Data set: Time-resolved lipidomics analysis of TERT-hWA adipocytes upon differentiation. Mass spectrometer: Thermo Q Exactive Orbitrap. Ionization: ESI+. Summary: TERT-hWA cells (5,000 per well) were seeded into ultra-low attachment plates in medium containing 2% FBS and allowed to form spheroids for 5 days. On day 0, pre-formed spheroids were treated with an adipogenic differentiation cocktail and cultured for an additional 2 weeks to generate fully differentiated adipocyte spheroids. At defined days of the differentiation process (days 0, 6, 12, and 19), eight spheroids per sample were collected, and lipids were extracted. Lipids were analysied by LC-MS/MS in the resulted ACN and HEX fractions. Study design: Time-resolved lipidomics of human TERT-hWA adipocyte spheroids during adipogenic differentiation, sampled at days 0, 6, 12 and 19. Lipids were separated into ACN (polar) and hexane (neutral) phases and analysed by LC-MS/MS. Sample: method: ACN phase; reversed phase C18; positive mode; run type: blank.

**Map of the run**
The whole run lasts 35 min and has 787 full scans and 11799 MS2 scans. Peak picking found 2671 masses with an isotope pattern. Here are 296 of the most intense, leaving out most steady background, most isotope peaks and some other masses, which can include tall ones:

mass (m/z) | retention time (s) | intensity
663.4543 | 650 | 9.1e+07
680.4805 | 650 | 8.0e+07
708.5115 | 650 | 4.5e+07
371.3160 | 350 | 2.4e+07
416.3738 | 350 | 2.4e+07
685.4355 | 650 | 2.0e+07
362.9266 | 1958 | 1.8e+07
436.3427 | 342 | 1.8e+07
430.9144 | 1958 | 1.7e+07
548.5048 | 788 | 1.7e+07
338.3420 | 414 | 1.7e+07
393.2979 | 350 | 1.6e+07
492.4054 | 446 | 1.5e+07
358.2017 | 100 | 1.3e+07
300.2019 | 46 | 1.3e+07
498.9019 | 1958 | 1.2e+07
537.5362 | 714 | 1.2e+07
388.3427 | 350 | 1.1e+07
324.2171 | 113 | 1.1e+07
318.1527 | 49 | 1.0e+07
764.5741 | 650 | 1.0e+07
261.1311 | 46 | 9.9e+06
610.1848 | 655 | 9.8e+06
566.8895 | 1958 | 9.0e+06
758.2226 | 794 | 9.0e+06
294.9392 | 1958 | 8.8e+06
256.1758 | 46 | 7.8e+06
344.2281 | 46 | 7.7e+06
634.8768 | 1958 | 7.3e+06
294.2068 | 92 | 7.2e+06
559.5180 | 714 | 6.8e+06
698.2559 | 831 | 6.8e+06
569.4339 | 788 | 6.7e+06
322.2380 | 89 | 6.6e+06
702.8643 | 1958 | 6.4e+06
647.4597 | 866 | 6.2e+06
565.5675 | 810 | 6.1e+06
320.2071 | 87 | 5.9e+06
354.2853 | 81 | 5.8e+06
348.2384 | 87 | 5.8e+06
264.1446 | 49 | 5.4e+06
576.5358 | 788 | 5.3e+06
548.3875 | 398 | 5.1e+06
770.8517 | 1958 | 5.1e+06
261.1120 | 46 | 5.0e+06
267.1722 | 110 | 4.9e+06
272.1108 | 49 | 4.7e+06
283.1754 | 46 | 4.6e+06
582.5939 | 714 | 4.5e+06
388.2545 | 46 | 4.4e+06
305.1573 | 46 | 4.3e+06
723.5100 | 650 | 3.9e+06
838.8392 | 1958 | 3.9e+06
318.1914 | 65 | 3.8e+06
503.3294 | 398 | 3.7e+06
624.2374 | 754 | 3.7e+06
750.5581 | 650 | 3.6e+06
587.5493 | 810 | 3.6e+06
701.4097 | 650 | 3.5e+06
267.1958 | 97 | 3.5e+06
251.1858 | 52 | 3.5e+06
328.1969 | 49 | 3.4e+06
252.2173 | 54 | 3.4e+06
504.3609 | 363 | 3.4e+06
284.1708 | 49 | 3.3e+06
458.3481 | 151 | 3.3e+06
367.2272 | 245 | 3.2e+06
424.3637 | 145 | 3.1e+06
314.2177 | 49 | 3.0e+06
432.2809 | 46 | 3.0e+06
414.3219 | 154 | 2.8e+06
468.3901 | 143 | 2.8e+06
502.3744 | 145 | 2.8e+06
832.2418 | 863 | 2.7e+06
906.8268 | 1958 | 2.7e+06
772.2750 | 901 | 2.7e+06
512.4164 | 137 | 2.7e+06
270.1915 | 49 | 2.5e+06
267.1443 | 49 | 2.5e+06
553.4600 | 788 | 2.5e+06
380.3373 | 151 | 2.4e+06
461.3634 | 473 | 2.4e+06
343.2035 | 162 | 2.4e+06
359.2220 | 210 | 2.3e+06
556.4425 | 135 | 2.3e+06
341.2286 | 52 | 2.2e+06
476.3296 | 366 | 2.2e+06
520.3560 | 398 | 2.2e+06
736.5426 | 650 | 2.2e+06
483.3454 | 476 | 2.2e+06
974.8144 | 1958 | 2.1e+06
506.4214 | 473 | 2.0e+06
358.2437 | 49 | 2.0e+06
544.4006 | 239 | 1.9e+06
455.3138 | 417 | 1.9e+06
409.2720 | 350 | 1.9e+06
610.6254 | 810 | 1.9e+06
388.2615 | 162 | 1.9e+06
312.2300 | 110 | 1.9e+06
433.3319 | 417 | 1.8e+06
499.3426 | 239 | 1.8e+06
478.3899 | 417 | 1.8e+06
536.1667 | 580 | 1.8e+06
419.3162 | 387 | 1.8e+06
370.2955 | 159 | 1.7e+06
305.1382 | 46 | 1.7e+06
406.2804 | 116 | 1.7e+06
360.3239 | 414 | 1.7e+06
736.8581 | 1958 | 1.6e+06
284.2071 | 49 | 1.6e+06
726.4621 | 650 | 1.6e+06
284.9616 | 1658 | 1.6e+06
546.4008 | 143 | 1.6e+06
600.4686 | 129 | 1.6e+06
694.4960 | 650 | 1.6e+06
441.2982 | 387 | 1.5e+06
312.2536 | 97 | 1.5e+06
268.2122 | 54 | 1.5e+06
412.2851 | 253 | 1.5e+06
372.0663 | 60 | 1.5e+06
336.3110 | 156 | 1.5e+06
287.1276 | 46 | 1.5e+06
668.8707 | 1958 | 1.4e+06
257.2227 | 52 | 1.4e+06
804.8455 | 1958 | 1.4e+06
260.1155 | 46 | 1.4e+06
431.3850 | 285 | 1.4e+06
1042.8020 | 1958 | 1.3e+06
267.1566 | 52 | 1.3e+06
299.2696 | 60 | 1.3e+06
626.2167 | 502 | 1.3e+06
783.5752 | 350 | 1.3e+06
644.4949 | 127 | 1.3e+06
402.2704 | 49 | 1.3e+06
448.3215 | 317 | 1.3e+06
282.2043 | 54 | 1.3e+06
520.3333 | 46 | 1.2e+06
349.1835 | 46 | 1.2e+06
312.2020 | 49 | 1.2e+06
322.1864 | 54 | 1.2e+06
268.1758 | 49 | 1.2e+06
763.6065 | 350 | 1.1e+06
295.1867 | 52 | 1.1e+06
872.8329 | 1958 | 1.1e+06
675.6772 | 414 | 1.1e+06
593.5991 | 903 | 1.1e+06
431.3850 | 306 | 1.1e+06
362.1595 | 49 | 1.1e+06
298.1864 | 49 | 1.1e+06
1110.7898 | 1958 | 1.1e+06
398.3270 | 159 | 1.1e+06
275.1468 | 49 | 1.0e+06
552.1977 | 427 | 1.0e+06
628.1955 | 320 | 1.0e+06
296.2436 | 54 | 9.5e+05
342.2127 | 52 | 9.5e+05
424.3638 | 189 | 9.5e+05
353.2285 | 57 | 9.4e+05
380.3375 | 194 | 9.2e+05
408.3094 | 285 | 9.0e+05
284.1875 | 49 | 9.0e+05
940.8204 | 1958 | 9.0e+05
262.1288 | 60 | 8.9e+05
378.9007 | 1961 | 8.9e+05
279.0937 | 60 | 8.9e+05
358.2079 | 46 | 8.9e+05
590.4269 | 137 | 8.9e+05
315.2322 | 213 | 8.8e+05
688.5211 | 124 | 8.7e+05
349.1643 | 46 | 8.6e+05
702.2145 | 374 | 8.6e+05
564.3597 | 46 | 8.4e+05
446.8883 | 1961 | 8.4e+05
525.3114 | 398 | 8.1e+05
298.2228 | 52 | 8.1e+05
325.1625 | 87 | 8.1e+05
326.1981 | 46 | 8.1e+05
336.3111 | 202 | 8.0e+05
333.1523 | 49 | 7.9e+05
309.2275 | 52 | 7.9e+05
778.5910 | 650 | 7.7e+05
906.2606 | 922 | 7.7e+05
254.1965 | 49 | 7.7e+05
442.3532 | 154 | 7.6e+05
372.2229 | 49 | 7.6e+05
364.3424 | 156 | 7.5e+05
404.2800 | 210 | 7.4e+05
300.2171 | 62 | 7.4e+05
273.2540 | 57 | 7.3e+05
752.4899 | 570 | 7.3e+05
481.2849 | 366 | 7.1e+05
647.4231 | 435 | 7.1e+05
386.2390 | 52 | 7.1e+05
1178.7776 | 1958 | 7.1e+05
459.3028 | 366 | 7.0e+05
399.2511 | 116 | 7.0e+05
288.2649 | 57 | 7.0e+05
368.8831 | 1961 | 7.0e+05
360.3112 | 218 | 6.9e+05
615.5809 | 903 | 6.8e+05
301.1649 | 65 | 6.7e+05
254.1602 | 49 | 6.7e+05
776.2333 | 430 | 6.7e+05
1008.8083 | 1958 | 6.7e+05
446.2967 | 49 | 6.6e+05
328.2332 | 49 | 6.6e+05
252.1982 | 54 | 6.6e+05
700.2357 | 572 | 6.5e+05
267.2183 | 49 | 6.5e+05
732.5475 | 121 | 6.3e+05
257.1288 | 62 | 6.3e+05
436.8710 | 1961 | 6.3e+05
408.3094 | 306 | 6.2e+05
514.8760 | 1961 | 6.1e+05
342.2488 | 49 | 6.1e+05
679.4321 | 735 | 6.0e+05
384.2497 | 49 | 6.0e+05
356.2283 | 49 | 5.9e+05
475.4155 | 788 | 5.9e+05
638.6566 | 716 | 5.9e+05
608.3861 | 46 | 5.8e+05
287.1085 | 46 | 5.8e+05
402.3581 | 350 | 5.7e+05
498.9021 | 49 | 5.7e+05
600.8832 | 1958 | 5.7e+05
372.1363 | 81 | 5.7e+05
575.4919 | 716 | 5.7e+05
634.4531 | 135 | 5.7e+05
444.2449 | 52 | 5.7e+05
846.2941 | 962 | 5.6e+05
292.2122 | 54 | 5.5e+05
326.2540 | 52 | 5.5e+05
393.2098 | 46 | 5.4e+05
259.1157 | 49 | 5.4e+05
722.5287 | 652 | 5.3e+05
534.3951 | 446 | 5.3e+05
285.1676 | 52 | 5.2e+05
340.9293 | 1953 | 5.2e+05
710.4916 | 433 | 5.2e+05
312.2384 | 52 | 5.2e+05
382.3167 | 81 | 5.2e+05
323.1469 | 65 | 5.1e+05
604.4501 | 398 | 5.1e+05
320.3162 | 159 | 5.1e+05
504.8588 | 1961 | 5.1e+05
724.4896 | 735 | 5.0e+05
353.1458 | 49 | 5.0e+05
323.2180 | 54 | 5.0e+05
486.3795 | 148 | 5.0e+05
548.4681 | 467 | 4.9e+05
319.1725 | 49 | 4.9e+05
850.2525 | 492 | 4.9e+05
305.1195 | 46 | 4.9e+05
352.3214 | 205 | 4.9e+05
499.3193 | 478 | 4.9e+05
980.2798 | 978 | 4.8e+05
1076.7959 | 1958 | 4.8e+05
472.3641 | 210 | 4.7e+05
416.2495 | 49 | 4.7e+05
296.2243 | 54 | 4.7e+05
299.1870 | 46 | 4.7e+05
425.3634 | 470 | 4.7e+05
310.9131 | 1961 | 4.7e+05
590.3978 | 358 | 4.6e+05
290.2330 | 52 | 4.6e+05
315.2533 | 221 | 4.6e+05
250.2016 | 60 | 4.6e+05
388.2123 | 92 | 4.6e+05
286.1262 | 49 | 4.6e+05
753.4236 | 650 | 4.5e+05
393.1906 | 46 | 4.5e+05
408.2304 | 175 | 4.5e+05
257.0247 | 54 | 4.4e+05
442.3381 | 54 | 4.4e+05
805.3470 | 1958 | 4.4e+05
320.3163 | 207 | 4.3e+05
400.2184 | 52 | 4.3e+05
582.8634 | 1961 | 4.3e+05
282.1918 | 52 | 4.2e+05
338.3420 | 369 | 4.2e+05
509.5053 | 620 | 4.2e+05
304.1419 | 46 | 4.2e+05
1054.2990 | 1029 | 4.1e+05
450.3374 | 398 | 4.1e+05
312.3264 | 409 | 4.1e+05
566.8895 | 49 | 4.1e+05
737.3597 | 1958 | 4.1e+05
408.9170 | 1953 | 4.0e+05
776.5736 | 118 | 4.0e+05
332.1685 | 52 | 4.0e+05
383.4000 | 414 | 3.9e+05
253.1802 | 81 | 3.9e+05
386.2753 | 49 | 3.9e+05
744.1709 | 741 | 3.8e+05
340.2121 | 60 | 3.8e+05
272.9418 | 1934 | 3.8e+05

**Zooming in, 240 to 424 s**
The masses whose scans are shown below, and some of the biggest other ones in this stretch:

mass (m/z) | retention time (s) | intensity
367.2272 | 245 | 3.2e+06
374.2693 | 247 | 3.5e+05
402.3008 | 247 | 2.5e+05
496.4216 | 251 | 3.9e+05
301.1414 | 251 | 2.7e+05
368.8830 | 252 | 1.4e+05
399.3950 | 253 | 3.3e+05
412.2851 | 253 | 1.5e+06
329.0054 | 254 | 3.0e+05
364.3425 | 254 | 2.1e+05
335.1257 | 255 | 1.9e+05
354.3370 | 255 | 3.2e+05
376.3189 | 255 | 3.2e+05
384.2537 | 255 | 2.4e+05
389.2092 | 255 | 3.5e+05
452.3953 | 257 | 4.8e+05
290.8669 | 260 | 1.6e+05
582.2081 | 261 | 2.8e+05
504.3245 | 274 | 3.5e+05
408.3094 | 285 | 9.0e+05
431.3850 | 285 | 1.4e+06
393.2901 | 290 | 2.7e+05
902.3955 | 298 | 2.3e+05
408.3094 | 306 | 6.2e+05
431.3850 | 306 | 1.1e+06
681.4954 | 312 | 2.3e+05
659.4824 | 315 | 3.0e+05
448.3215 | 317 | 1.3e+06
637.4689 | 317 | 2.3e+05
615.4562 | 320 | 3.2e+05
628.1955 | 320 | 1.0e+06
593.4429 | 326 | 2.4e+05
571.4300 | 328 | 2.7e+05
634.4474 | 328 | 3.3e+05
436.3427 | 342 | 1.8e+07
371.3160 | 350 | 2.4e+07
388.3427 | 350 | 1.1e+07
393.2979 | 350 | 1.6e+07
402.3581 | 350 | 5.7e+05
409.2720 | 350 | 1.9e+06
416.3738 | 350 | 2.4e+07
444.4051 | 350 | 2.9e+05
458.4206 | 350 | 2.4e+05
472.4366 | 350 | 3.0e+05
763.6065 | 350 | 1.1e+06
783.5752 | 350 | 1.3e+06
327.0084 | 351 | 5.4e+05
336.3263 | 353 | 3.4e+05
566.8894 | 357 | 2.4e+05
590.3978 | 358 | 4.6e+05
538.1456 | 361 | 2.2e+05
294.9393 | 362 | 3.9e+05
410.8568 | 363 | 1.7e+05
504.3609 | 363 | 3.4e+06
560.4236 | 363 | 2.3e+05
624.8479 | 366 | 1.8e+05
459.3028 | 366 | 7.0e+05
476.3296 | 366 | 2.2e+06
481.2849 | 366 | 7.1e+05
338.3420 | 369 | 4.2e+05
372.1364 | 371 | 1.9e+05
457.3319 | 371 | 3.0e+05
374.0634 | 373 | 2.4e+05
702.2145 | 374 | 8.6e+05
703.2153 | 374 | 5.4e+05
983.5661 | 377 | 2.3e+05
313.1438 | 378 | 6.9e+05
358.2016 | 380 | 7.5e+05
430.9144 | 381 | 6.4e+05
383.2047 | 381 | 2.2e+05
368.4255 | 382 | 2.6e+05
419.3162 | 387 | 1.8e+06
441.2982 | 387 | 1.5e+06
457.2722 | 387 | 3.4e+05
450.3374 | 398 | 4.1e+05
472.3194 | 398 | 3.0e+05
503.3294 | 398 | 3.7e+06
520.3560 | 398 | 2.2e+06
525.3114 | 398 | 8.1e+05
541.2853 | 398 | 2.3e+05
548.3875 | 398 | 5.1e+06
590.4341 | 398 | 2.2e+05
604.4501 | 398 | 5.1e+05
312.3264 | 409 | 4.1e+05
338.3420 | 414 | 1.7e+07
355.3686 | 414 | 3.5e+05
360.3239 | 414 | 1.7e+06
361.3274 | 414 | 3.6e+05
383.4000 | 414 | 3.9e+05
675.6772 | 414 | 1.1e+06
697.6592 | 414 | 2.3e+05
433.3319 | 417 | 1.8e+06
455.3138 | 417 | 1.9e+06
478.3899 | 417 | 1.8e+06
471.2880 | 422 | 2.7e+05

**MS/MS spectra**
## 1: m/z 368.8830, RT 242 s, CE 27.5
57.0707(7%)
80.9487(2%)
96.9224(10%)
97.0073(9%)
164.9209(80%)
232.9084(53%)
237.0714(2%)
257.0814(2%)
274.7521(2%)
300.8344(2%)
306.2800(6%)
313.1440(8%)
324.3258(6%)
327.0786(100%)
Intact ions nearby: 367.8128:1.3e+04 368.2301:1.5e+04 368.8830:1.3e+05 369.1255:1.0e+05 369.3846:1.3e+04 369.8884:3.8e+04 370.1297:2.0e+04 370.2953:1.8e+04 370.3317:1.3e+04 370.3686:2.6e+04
Likely inorganic or metal-containing ion. (p = 0.80) The spectrum may be mixed.

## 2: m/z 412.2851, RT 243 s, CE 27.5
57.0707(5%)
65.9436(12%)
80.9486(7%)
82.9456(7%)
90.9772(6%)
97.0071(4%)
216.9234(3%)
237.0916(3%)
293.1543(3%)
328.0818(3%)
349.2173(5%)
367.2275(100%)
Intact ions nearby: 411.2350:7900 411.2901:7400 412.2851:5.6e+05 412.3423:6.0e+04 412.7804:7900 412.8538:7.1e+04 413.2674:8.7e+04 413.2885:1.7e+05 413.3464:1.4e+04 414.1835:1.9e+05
Losses from the precursor: C2H7N to 367.2275. Ranked ion formulas (unconfirmed): C26H38NO3+, score 0.28.

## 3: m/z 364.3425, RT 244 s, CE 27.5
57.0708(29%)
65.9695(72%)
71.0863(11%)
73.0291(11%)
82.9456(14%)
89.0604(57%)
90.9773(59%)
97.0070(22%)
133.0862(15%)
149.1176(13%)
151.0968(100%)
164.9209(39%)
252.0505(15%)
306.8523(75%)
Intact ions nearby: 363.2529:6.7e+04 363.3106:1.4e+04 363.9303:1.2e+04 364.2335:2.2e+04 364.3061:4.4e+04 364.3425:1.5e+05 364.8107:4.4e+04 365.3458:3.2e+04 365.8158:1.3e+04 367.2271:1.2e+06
[M+NH4]+ of C20H42O4; a weak lead is 2-[2-(2-tetradecoxyethoxy)ethoxy]ethanol, CCCCCCCCCCCCCCOCCOCCOCCO or something close to it. Some main peaks are unassigned, so the spectrum may be mixed. The spectrum may be mixed.

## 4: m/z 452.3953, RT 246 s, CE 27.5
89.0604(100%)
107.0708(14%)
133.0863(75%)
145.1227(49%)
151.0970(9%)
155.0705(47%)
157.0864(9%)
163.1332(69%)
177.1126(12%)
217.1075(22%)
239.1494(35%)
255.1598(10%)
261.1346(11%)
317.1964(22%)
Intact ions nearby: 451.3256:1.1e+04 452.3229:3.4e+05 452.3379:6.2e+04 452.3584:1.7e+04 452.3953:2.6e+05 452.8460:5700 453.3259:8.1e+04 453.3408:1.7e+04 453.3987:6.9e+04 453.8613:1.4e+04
Ion C24H54NO6+, likely [M+NH4]+ of C24H50O6; structure open. (p = 0.79) The spectrum may be mixed.
Annotated peaks:
  239.1494: C10H23O6+
  163.1332: C8H19O3+
  157.0864: C8H13O3+
  155.0705: C8H11O3+
  151.0970: C6H15O4+
  145.1227: C8H17O2+
  107.0708: C4H11O3+
Ranked candidates for C24H50O6 [M+NH4]+:
  CCCCCCCCCCCCCCOCCOCCOCCOCCOCCO, p=0.20
  CCCCCCCCCCOCCOCCOCCOCCOCCOCCCC, p=0.09
  something else, p=0.71

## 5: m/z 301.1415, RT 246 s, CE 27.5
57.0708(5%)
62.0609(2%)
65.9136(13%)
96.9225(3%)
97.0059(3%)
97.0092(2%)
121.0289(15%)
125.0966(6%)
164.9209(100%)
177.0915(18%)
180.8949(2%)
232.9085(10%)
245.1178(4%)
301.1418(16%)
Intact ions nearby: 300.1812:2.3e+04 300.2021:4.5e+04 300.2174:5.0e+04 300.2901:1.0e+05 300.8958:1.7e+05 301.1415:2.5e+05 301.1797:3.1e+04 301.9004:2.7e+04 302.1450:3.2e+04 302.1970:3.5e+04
Composition C16H22NaO4+; not identified further. This ion alone may not settle the call. Some main peaks are unassigned, so the spectrum may be mixed. The spectrum may be mixed.

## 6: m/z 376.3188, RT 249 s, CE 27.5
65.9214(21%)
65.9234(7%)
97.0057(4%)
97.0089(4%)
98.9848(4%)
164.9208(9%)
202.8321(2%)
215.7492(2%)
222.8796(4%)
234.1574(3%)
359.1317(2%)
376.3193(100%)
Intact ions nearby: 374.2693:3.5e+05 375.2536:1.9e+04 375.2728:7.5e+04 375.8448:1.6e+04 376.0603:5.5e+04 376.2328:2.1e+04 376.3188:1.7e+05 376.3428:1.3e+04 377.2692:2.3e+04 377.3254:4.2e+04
Composition C22H43NNaO2+; not identified further. This ion alone may not settle the call.

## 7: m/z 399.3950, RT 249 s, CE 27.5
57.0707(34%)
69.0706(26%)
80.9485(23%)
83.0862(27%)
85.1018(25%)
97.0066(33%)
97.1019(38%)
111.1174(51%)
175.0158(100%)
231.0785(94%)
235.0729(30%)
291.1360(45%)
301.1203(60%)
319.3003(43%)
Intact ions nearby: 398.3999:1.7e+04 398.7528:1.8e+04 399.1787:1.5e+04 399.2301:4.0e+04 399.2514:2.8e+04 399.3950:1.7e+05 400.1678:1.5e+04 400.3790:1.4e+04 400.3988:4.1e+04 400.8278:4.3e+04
Small ions: 111.1174 C8H15+, 97.1019 C7H13+, 85.1018 C6H13+, 83.0862 C6H11+.

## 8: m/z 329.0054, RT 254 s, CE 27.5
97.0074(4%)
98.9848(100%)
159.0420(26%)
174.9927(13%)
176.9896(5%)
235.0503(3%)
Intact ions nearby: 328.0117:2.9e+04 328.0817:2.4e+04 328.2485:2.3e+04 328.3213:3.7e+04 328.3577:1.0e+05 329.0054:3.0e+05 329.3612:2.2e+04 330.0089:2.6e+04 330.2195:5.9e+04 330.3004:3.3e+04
Ion formula probably C9H19Cl3O4P+. The selected precursor is its M+2 isotope peak.

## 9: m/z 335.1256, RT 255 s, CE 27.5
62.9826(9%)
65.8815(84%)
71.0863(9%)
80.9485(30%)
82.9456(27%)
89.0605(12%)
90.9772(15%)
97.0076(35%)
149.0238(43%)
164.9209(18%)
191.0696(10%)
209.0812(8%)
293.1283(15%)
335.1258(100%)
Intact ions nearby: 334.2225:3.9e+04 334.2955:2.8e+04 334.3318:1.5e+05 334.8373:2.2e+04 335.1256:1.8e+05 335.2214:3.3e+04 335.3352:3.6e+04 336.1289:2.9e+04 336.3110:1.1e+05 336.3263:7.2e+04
Composition C19H20NaO4+; not identified further. This ion alone may not settle the call. Some main peaks are unassigned, so the spectrum may be mixed.

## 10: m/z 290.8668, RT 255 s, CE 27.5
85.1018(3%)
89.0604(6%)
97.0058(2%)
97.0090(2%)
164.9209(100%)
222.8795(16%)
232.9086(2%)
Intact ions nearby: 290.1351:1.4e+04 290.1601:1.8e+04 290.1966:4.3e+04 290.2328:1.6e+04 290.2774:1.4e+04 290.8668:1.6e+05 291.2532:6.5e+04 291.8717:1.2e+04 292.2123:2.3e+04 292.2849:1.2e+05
Likely inorganic or metal-containing ion. (p = 0.80)

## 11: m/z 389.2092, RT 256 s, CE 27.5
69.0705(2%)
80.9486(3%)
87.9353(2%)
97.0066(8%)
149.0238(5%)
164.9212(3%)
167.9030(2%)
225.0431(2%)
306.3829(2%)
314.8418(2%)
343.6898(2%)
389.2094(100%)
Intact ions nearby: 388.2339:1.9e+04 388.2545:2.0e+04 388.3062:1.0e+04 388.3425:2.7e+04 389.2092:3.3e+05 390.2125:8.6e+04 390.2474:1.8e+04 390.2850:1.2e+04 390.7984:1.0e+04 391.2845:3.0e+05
Composition C24H30NaO3+; not identified further. This ion alone may not settle the call.

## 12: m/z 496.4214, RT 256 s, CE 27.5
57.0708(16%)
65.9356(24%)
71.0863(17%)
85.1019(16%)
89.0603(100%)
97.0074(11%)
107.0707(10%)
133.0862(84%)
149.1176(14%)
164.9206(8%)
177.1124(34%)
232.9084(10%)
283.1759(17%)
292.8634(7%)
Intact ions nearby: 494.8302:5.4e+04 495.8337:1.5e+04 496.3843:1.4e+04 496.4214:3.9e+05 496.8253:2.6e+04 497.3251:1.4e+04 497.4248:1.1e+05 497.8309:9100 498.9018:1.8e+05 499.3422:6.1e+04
Ion C26H58NO7+, likely [M+NH4]+ of C26H54O7; structure open. (p = 0.90).
Annotated peaks:
  283.1759: C12H27O7+
  149.1176: C7H17O3+
  107.0707: C4H11O3+
  85.1019: C6H13+
  71.0863: C5H11+
  57.0708: C4H9+

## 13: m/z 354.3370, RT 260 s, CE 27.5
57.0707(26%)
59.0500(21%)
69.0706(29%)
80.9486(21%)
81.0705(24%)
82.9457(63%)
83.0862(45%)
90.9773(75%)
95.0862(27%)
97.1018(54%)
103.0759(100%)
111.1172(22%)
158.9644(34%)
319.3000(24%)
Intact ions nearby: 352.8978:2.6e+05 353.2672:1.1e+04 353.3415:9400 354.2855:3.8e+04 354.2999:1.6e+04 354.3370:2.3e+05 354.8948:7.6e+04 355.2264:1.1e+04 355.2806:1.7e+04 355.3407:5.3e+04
Ion formula probably C22H44NO2+. (p = 0.65).
Annotated peaks:
  319.3000: C22H39O+
  111.1172: C8H15+
  103.0759: C5H11O2+
  97.1018: C7H13+
  95.0862: C7H11+
  83.0862: C6H11+
  81.0705: C6H9+
  69.0706: C5H9+
  59.0500: C3H7O+
  57.0707: C4H9+

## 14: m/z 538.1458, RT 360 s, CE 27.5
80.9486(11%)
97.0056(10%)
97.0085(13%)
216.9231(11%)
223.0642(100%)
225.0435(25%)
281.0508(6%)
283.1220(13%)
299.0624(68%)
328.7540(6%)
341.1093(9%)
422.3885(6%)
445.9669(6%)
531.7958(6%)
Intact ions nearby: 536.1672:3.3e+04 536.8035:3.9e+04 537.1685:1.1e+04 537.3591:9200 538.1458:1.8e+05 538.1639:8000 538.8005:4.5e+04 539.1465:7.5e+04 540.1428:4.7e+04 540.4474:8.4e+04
Likely siloxane background ion. (p = 0.95)

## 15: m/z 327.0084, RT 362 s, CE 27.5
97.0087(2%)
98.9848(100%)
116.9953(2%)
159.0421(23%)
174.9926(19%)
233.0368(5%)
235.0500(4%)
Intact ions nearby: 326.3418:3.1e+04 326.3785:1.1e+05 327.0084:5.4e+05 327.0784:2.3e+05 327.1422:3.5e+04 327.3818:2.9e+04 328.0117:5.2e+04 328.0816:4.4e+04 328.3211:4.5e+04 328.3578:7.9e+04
Ion formula probably C9H19Cl3O4P+.

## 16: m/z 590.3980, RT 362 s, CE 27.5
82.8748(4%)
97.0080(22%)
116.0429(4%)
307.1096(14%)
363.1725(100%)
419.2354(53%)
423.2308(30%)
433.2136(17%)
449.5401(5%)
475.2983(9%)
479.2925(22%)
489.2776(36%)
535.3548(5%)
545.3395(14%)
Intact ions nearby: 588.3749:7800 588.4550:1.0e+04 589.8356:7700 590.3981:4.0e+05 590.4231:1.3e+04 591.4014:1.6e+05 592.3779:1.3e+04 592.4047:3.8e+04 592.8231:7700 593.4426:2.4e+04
Losses from the precursor: C2H7N to 545.3395. Ranked ion formulas (unconfirmed): C34H57NO5P+, score 0.48.

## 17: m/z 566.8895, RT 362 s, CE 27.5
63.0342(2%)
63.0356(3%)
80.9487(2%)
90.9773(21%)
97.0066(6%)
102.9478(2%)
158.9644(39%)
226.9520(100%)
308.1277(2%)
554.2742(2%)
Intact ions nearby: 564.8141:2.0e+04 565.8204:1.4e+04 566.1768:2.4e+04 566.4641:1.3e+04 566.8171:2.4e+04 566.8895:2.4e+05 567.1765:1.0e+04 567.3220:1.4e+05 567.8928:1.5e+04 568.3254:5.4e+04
Likely salt cluster ion. (p = 0.80)

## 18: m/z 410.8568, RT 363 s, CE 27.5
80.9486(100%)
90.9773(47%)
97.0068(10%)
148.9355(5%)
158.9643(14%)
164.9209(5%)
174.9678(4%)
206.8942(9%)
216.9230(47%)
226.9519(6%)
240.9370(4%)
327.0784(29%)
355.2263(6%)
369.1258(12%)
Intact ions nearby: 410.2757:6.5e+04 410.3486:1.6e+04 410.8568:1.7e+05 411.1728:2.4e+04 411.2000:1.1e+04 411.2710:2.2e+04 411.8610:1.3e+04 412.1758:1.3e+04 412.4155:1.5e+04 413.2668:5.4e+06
Probably not a sample metabolite as such: salt cluster ion, C4H4O8Cl2Na7+. (p = 0.89)

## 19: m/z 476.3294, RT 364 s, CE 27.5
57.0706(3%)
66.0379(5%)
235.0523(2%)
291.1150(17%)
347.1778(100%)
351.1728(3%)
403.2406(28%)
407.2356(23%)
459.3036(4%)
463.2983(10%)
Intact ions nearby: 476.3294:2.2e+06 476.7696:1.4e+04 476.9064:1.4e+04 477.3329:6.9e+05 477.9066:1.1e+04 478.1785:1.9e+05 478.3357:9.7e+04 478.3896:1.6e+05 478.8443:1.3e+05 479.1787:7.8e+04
Tentatively bis(2,4-ditert-butylphenyl) hydrogen phosphite, CC(C)(C)c1ccc(OP(O)Oc2ccc(C(C)(C)C)cc2C(C)(C)C)c(C(C)(C)C)c1 (C28H43O3P, [M+NH4]+). (p = 0.57). Likely class: Benzene and substituted derivatives.
Annotated peaks:
  459.3036: C28H44O3P+
  403.2406: C24H36O3P+
  347.1778: C20H28O3P+
  291.1150: C16H20O3P+
Ranked candidates for C28H43O3P [M+NH4]+:
  bis(2,4-ditert-butylphenyl) hydrogen phosphite, CC(C)(C)c1ccc(OP(O)Oc2ccc(C(C)(C)C)cc2C(C)(C)C)c(C(C)(C)C)c1, p=0.57
  something else, p=0.43

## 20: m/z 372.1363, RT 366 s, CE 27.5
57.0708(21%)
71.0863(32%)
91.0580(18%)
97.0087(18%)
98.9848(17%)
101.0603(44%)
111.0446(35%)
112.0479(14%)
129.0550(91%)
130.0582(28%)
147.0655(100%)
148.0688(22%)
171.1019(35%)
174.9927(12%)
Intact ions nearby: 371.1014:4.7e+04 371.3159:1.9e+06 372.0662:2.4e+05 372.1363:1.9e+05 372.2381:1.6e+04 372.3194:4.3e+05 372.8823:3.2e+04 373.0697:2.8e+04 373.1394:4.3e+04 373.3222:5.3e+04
Small ions: 171.1019 C9H15O3+, 147.0655 C6H11O4+, 129.0550 C6H9O3+, 111.0446 C6H7O2+, 101.0603 C5H9O2+. Ranked ion formulas (unconfirmed): C19H19FN3O4+, score 0.18. The spectrum may be mixed.

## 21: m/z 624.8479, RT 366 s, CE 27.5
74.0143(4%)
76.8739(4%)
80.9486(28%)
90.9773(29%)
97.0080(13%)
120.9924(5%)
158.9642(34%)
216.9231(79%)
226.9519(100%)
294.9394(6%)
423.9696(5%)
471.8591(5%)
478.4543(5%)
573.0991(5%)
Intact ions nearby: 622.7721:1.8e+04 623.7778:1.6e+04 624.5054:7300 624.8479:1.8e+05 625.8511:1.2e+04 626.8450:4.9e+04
Likely inorganic or metal-containing ion. (p = 0.80)

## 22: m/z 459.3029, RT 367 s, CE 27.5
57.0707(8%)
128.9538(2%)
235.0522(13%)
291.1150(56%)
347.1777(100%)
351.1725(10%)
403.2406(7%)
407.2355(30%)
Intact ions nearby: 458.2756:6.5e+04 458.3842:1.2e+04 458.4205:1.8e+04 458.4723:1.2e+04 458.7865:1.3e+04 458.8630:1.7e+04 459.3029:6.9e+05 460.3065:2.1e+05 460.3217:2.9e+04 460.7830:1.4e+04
Comes out with scan 19, and the two masses fit one molecule, C28H43O3P, as [M+NH4]+ there and [M+H]+ here. Tentatively bis(2,4-ditert-butylphenyl) hydrogen phosphite, CC(C)(C)c1ccc(OP(O)Oc2ccc(C(C)(C)C)cc2C(C)(C)C)c(C(C)(C)C)c1 (C28H43O3P, [M+H]+). (p = 0.60). Likely class: Benzene and substituted derivatives.
Annotated peaks:
  403.2406: C24H36O3P+
  347.1777: C20H28O3P+
  291.1150: C16H20O3P+
  235.0522: C12H12O3P+
  57.0707: C4H9+
Ranked candidates for C28H43O3P [M+H]+:
  bis(2,4-ditert-butylphenyl) hydrogen phosphite, CC(C)(C)c1ccc(OP(O)Oc2ccc(C(C)(C)C)cc2C(C)(C)C)c(C(C)(C)C)c1, p=0.60
  something else, p=0.40

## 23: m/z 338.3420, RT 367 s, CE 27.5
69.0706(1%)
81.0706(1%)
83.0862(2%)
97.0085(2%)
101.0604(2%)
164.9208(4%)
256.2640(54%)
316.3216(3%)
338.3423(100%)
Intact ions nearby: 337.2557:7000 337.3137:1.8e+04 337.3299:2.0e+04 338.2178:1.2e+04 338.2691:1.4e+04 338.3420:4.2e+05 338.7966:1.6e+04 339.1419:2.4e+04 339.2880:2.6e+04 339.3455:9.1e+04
Ion C22H44NO+, likely [M+H]+ of C22H43NO; structure open. (p = 0.72).
Annotated peaks:
  338.3423: C22H44NO+ precursor
  256.2640: C16H34NO+
  83.0862: C6H11+
Ranked candidates for C22H43NO [M+H]+:
  N-cyclohexylhexadecanamide, CCCCCCCCCCCCCCCC(=O)NC1CCCCC1, p=0.11
  something else, p=0.89

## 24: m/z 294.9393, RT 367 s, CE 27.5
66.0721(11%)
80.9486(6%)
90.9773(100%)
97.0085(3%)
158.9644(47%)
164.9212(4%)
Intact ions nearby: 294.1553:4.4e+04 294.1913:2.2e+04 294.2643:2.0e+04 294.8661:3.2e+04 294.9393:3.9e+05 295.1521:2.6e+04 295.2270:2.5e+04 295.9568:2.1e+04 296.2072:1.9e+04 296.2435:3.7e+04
Likely salt cluster ion. (p = 0.80)

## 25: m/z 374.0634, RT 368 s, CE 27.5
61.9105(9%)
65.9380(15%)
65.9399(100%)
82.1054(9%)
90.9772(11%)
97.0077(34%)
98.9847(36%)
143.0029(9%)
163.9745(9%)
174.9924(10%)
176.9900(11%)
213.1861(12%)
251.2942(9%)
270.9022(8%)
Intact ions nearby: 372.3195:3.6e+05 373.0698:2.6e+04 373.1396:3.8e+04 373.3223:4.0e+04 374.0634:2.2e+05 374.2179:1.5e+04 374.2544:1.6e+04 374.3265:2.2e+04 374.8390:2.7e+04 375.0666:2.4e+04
Likely inorganic or metal-containing ion. A better scan would help confirm this. (p = 0.78)

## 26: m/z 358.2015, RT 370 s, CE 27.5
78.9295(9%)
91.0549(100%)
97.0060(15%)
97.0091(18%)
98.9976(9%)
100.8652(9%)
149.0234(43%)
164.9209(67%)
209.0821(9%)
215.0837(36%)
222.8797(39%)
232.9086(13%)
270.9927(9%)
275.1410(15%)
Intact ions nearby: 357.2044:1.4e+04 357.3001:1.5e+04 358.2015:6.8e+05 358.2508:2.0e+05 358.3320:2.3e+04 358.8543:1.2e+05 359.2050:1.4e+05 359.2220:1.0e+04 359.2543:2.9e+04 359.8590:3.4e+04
Ion formula probably C21H28NO4+. This spectrum alone may not be enough to confirm it. Some main peaks are unassigned, so the spectrum may be mixed.

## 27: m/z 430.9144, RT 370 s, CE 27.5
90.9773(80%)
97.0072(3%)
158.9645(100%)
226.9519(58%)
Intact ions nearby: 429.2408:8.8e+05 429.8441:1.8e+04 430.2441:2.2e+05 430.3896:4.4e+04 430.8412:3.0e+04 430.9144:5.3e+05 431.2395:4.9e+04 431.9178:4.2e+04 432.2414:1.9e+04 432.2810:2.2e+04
Likely salt cluster ion. (p = 0.84)

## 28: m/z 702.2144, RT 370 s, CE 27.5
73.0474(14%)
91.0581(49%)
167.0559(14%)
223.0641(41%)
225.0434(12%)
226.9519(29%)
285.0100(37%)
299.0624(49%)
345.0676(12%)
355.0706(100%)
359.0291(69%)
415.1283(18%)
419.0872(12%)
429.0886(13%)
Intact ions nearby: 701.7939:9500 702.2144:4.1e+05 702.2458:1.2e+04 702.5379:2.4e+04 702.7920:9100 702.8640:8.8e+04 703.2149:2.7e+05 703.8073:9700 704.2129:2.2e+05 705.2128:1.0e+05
Likely siloxane background ion. (p = 0.95)

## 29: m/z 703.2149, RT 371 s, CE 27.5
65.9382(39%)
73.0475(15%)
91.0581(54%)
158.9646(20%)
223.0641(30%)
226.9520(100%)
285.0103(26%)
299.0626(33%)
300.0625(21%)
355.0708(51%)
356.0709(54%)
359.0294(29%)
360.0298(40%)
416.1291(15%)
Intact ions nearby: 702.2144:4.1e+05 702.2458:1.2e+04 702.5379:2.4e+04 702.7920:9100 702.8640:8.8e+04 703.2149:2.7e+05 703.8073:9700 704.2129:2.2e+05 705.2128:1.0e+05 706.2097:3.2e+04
No confident match or formula.

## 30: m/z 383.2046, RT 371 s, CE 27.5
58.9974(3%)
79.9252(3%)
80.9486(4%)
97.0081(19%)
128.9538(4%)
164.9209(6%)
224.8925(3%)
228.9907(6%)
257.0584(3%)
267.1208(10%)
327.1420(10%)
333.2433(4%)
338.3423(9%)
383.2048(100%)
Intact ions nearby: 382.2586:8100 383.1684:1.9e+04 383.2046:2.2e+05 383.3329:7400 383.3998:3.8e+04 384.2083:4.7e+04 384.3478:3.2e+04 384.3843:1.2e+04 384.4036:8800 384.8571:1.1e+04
Ion formula probably C18H32NaO7+.

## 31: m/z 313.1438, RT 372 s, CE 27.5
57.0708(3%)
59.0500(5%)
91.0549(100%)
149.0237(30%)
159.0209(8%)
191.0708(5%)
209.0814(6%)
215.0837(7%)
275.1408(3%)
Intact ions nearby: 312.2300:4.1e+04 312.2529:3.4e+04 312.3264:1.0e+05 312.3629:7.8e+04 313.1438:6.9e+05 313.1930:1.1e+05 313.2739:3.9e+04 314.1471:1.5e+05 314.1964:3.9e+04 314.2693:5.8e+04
[M+H]+ of C19H20O4; probably Benzyl butyl phthalate, CCCCOC(=O)c1ccccc1C(=O)OCc1ccccc1 or a near isomer. (p = 0.83). Likely class: Benzene and substituted derivatives.
Annotated peaks:
  209.0814: C11H13O4+
  191.0708: C11H11O3+
  149.0237: C8H5O3+
  91.0549: C7H7+
  59.0500: C3H7O+

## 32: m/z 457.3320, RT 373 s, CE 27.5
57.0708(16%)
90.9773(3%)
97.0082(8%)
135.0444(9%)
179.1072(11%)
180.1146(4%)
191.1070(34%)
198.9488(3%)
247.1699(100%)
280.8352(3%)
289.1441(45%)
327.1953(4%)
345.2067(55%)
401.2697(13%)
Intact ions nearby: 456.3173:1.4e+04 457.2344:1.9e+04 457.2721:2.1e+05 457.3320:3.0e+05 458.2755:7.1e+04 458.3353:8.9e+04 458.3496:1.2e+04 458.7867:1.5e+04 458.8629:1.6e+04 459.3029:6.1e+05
Ion formula probably C29H45O4+. (p = 0.51).
Annotated peaks:
  401.2697: C25H37O4+
  345.2067: C21H29O4+
  289.1441: C17H21O4+
  247.1699: C16H23O2+
  191.1070: C12H15O2+
  179.1072: C11H15O2+
  135.0444: C8H7O2+
  57.0708: C4H9+

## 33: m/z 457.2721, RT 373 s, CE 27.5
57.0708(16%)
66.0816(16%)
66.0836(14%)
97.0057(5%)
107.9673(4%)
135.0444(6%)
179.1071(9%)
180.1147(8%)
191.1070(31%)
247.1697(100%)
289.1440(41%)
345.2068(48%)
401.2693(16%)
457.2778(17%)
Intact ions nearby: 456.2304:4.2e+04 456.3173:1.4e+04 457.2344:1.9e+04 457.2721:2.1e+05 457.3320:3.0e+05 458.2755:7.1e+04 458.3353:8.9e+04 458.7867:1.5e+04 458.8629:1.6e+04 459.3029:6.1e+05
Ion C26H42KO4+, likely [M+K]+ of C26H42O4; structure open. (p = 0.79) Likely class: Benzene and substituted derivatives. This ion alone may not settle the call. The spectrum may be mixed.
Annotated peaks:
  457.2778: C26H42KO4+ precursor
  247.1697: C16H23O2+
  191.1070: C12H15O2+
  179.1071: C11H15O2+
  135.0444: C8H7O2+
  97.0057: C3H6KO+
  57.0708: C4H9+

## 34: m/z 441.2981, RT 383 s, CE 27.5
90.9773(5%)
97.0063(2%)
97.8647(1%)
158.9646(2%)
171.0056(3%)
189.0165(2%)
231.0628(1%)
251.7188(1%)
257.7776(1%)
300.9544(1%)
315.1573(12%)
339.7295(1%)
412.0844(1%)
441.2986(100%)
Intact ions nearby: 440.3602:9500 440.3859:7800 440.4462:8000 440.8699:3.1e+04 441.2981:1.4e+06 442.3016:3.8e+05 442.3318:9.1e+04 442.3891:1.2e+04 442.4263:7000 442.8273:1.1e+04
Elutes with scan 33, and the two masses fit one molecule, C26H42O4, as [M+K]+ there and [M+Na]+ here. [M+Na]+ of C26H42O4; probably Diisononyl phthalate, CC(C)CCCCCCOC(=O)c1ccccc1C(=O)OCCCCCCC(C)C or a near isomer. (p = 0.72). Likely class: Benzene and substituted derivatives.
Annotated peaks:
  441.2986: C26H42NaO4+ precursor
  315.1573: C17H24NaO4+
  231.0628: C11H12NaO4+
  189.0165: C8H6NaO4+

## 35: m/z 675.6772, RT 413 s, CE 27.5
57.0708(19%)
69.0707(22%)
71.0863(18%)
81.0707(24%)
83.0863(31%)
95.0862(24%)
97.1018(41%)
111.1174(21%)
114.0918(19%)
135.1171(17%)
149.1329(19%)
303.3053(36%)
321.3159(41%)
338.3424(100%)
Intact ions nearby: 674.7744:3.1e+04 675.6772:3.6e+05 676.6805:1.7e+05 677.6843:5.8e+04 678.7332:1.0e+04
Composition C44H87N2O2+; not identified further. (p = 0.99). Likely class: Fatty Acyls.
Annotated peaks:
  338.3424: C22H44NO+
  321.3159: C22H41O+
  303.3053: C22H39+
  149.1329: C11H17+
  135.1171: C10H15+
  114.0918: C6H12NO+
  111.1174: C8H15+
  97.1018: C7H13+
  95.0862: C7H11+
  83.0863: C6H11+
  81.0707: C6H9+
  71.0863: C5H11+
  69.0707: C5H9+
  57.0708: C4H9+

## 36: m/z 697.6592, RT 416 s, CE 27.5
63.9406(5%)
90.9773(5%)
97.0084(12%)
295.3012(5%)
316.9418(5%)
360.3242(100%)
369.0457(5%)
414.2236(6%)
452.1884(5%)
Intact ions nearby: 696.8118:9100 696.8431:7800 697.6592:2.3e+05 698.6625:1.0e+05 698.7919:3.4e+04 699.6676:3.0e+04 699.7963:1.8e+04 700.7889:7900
Composition C44H86N2NaO2+; not identified further. This ion alone may not settle the call. (p = 0.97).
Annotated peaks:
  360.3242: C22H43NNaO+
  295.3012: C20H39O+

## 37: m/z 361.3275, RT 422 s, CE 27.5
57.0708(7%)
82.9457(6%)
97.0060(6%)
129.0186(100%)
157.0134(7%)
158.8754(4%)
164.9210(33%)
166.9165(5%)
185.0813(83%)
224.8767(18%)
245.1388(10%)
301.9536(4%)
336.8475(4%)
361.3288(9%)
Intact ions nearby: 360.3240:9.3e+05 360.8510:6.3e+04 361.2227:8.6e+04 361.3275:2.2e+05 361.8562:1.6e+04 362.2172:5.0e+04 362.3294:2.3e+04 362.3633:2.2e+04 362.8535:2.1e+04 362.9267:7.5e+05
Small ions: 157.0134 C6H5O5+, 129.0186 C5H5O4+.

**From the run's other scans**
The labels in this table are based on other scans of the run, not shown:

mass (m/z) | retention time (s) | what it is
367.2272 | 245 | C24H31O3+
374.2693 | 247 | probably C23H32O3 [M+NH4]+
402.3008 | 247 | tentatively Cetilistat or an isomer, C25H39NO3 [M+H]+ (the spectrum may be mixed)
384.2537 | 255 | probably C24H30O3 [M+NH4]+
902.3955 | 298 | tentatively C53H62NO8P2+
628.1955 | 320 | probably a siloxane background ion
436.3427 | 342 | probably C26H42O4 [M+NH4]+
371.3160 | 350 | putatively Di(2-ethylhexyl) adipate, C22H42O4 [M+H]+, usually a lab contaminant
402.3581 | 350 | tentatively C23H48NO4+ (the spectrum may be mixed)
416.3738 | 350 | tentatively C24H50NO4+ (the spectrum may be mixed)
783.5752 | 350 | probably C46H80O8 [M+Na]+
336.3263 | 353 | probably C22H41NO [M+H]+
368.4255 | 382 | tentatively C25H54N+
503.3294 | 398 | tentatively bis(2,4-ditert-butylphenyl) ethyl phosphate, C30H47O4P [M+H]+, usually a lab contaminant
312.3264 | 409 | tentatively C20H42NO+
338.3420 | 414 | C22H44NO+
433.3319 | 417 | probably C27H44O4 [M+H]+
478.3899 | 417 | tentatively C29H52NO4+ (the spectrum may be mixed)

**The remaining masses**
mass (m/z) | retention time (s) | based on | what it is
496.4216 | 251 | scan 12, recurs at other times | probably C26H54O7 [M+NH4]+ (perhaps background, or a peak's tail)
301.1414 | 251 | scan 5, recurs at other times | probably C16H22NaO4+ (the spectrum may be mixed) (perhaps background, or a peak's tail)
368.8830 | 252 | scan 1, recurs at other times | probably an inorganic or metal-containing ion (perhaps background, or a peak's tail)
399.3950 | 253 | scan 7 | not assigned
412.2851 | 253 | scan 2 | not assigned
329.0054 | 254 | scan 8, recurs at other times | perhaps an isotope peak of C9H19Cl3O4P+ (perhaps background, or a peak's tail)
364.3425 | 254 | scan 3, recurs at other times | tentatively 2-[2-(2-tetradecoxyethoxy)ethoxy]ethanol or an isomer, C20H42O4 [M+NH4]+ (the spectrum may be mixed), usually a lab contaminant (perhaps background, or a peak's tail)
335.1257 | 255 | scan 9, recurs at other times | probably C19H20NaO4+ (the spectrum may be mixed) (perhaps background, or a peak's tail)
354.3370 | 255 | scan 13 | tentatively C22H44NO2+
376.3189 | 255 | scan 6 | probably C22H43NNaO2+
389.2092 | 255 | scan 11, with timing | probably [M+Na]+ of the molecule that gives 384.2537 (C24H30O3)
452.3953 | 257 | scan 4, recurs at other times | probably C24H50O6 [M+NH4]+ (the spectrum may be mixed) (perhaps background, or a peak's tail)
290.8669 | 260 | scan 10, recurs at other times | probably an inorganic or metal-containing ion (perhaps background, or a peak's tail)
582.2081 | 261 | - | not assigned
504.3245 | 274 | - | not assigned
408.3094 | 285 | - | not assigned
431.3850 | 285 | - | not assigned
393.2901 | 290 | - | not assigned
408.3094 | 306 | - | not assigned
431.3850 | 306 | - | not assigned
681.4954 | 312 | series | probably an ethoxylated polymer, one of a series with steps of C2H4O
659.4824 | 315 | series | probably an ethoxylated polymer, one of a series with steps of C2H4O
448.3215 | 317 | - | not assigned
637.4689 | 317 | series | probably an ethoxylated polymer, one of a series with steps of C2H4O
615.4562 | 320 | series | probably an ethoxylated polymer, one of a series with steps of C2H4O
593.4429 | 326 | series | probably an ethoxylated polymer, one of a series with steps of C2H4O
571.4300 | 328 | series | probably an ethoxylated polymer, one of a series with steps of C2H4O
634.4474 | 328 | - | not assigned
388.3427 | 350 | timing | probably [M+NH4]+ of the molecule that gives 371.3160 (putatively Di(2-ethylhexyl) adipate), usually a lab contaminant
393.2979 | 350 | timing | probably [M+Na]+ of the molecule that gives 371.3160 (putatively Di(2-ethylhexyl) adipate), usually a lab contaminant
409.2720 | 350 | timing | probably [M+K]+ of the molecule that gives 371.3160 (putatively Di(2-ethylhexyl) adipate), usually a lab contaminant
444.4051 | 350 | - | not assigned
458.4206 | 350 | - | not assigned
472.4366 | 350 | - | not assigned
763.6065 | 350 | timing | probably [2M+Na]+ of the molecule that gives 371.3160 (putatively Di(2-ethylhexyl) adipate), usually a lab contaminant
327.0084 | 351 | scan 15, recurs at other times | tentatively C9H19Cl3O4P+ (perhaps background, or a peak's tail)
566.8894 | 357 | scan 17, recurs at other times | probably a salt cluster ion (perhaps background, or a peak's tail)
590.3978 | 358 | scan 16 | not assigned
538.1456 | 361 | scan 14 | probably a siloxane background ion
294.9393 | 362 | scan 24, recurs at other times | probably a salt cluster ion (perhaps background, or a peak's tail)
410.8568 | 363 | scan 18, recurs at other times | probably a salt cluster ion (perhaps background, or a peak's tail)
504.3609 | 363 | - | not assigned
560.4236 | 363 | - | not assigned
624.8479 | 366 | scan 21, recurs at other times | probably an inorganic or metal-containing ion (perhaps background, or a peak's tail)
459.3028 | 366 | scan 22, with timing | probably [M+H]+ of the molecule that gives 476.3296 (C28H43O3P), usually a lab contaminant
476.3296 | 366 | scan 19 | tentatively bis(2,4-ditert-butylphenyl) hydrogen phosphite, C28H43O3P [M+NH4]+, usually a lab contaminant
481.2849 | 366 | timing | probably [M+Na]+ of the molecule that gives 476.3296 (C28H43O3P), usually a lab contaminant
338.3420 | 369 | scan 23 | probably C22H43NO [M+H]+
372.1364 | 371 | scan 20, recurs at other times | not assigned (perhaps background, or a peak's tail)
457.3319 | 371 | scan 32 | tentatively C29H45O4+
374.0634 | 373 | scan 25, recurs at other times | probably an inorganic or metal-containing ion (perhaps background, or a peak's tail)
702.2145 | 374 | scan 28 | probably a siloxane background ion
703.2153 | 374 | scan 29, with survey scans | probably an isotope peak of 702.2145
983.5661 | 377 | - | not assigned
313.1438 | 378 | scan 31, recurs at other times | likely Benzyl butyl phthalate or an isomer, C19H20O4 [M+H]+, usually a lab contaminant (perhaps background, or a peak's tail)
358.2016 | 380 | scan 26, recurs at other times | tentatively C21H28NO4+ (the spectrum may be mixed) (perhaps background, or a peak's tail)
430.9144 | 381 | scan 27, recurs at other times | probably a salt cluster ion (perhaps background, or a peak's tail)
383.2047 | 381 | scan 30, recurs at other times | tentatively C18H32NaO7+ (perhaps background, or a peak's tail)
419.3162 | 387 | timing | probably [M+H]+ of the molecule that gives 441.2982 (likely Diisononyl phthalate or an isomer), usually a lab contaminant
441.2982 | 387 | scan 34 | likely Diisononyl phthalate or an isomer, C26H42O4 [M+Na]+, usually a lab contaminant
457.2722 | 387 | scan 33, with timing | probably [M+K]+ of the molecule that gives 441.2982 (likely Diisononyl phthalate or an isomer), usually a lab contaminant
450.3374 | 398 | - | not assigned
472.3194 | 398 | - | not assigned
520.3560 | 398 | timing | probably [M+NH4]+ of the molecule that gives 503.3294 (tentatively bis(2,4-ditert-butylphenyl) ethyl phosphate), usually a lab contaminant
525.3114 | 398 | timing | probably [M+Na]+ of the molecule that gives 503.3294 (tentatively bis(2,4-ditert-butylphenyl) ethyl phosphate), usually a lab contaminant
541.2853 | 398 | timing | probably [M+K]+ of the molecule that gives 503.3294 (tentatively bis(2,4-ditert-butylphenyl) ethyl phosphate), usually a lab contaminant
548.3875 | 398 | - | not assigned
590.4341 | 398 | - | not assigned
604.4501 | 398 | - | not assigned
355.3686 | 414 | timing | probably [M+NH4]+ of the molecule that gives 338.3420 (C22H43NO)
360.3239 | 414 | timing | probably [M+Na]+ of the molecule that gives 338.3420 (C22H43NO)
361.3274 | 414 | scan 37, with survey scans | probably an isotope peak of 360.3239
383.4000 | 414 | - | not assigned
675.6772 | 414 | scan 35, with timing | probably [2M+H]+ of the molecule that gives 338.3420 (C22H43NO)
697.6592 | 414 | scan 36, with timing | probably [2M+Na]+ of the molecule that gives 338.3420 (C22H43NO)
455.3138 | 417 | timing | probably [M+Na]+ of the molecule that gives 433.3319 (C27H44O4)
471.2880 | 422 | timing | probably [M+K]+ of the molecule that gives 433.3319 (C27H44O4)

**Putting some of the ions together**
- At 255 s, 2 masses probably come from one molecule, C24H30O3: 384.2537 [M+NH4]+ and 389.2092 [M+Na]+.
- At 350 s, 5 masses probably come from one molecule, putatively Di(2-ethylhexyl) adipate (C22H42O4), usually a lab contaminant: 371.3160 [M+H]+, 393.2979 [M+Na]+, 388.3427 [M+NH4]+, 409.2720 [M+K]+ and 763.6065 [2M+Na]+.
- At 366 s, 3 masses probably come from one molecule, tentatively bis(2,4-ditert-butylphenyl) hydrogen phosphite (C28H43O3P), usually a lab contaminant: 476.3296 [M+NH4]+, 459.3028 [M+H]+ and 481.2849 [M+Na]+.
- At 387 s, 3 masses probably come from one molecule, likely Diisononyl phthalate or an isomer (C26H42O4), usually a lab contaminant: 441.2982 [M+Na]+, 419.3162 [M+H]+ and 457.2722 [M+K]+.
- At 398 s, 4 masses probably come from one molecule, tentatively bis(2,4-ditert-butylphenyl) ethyl phosphate (C30H47O4P), usually a lab contaminant: 503.3294 [M+H]+, 525.3114 [M+Na]+, 520.3560 [M+NH4]+ and 541.2853 [M+K]+.
- At 414 s, 5 masses probably come from one molecule, C22H43NO: 338.3420 [M+H]+, 360.3239 [M+Na]+, 355.3686 [M+NH4]+, 675.6772 [2M+H]+ and 697.6592 [2M+Na]+.
- At 417 s, 3 masses probably come from one molecule, C27H44O4: 433.3319 [M+H]+, 455.3138 [M+Na]+ and 471.2880 [M+K]+.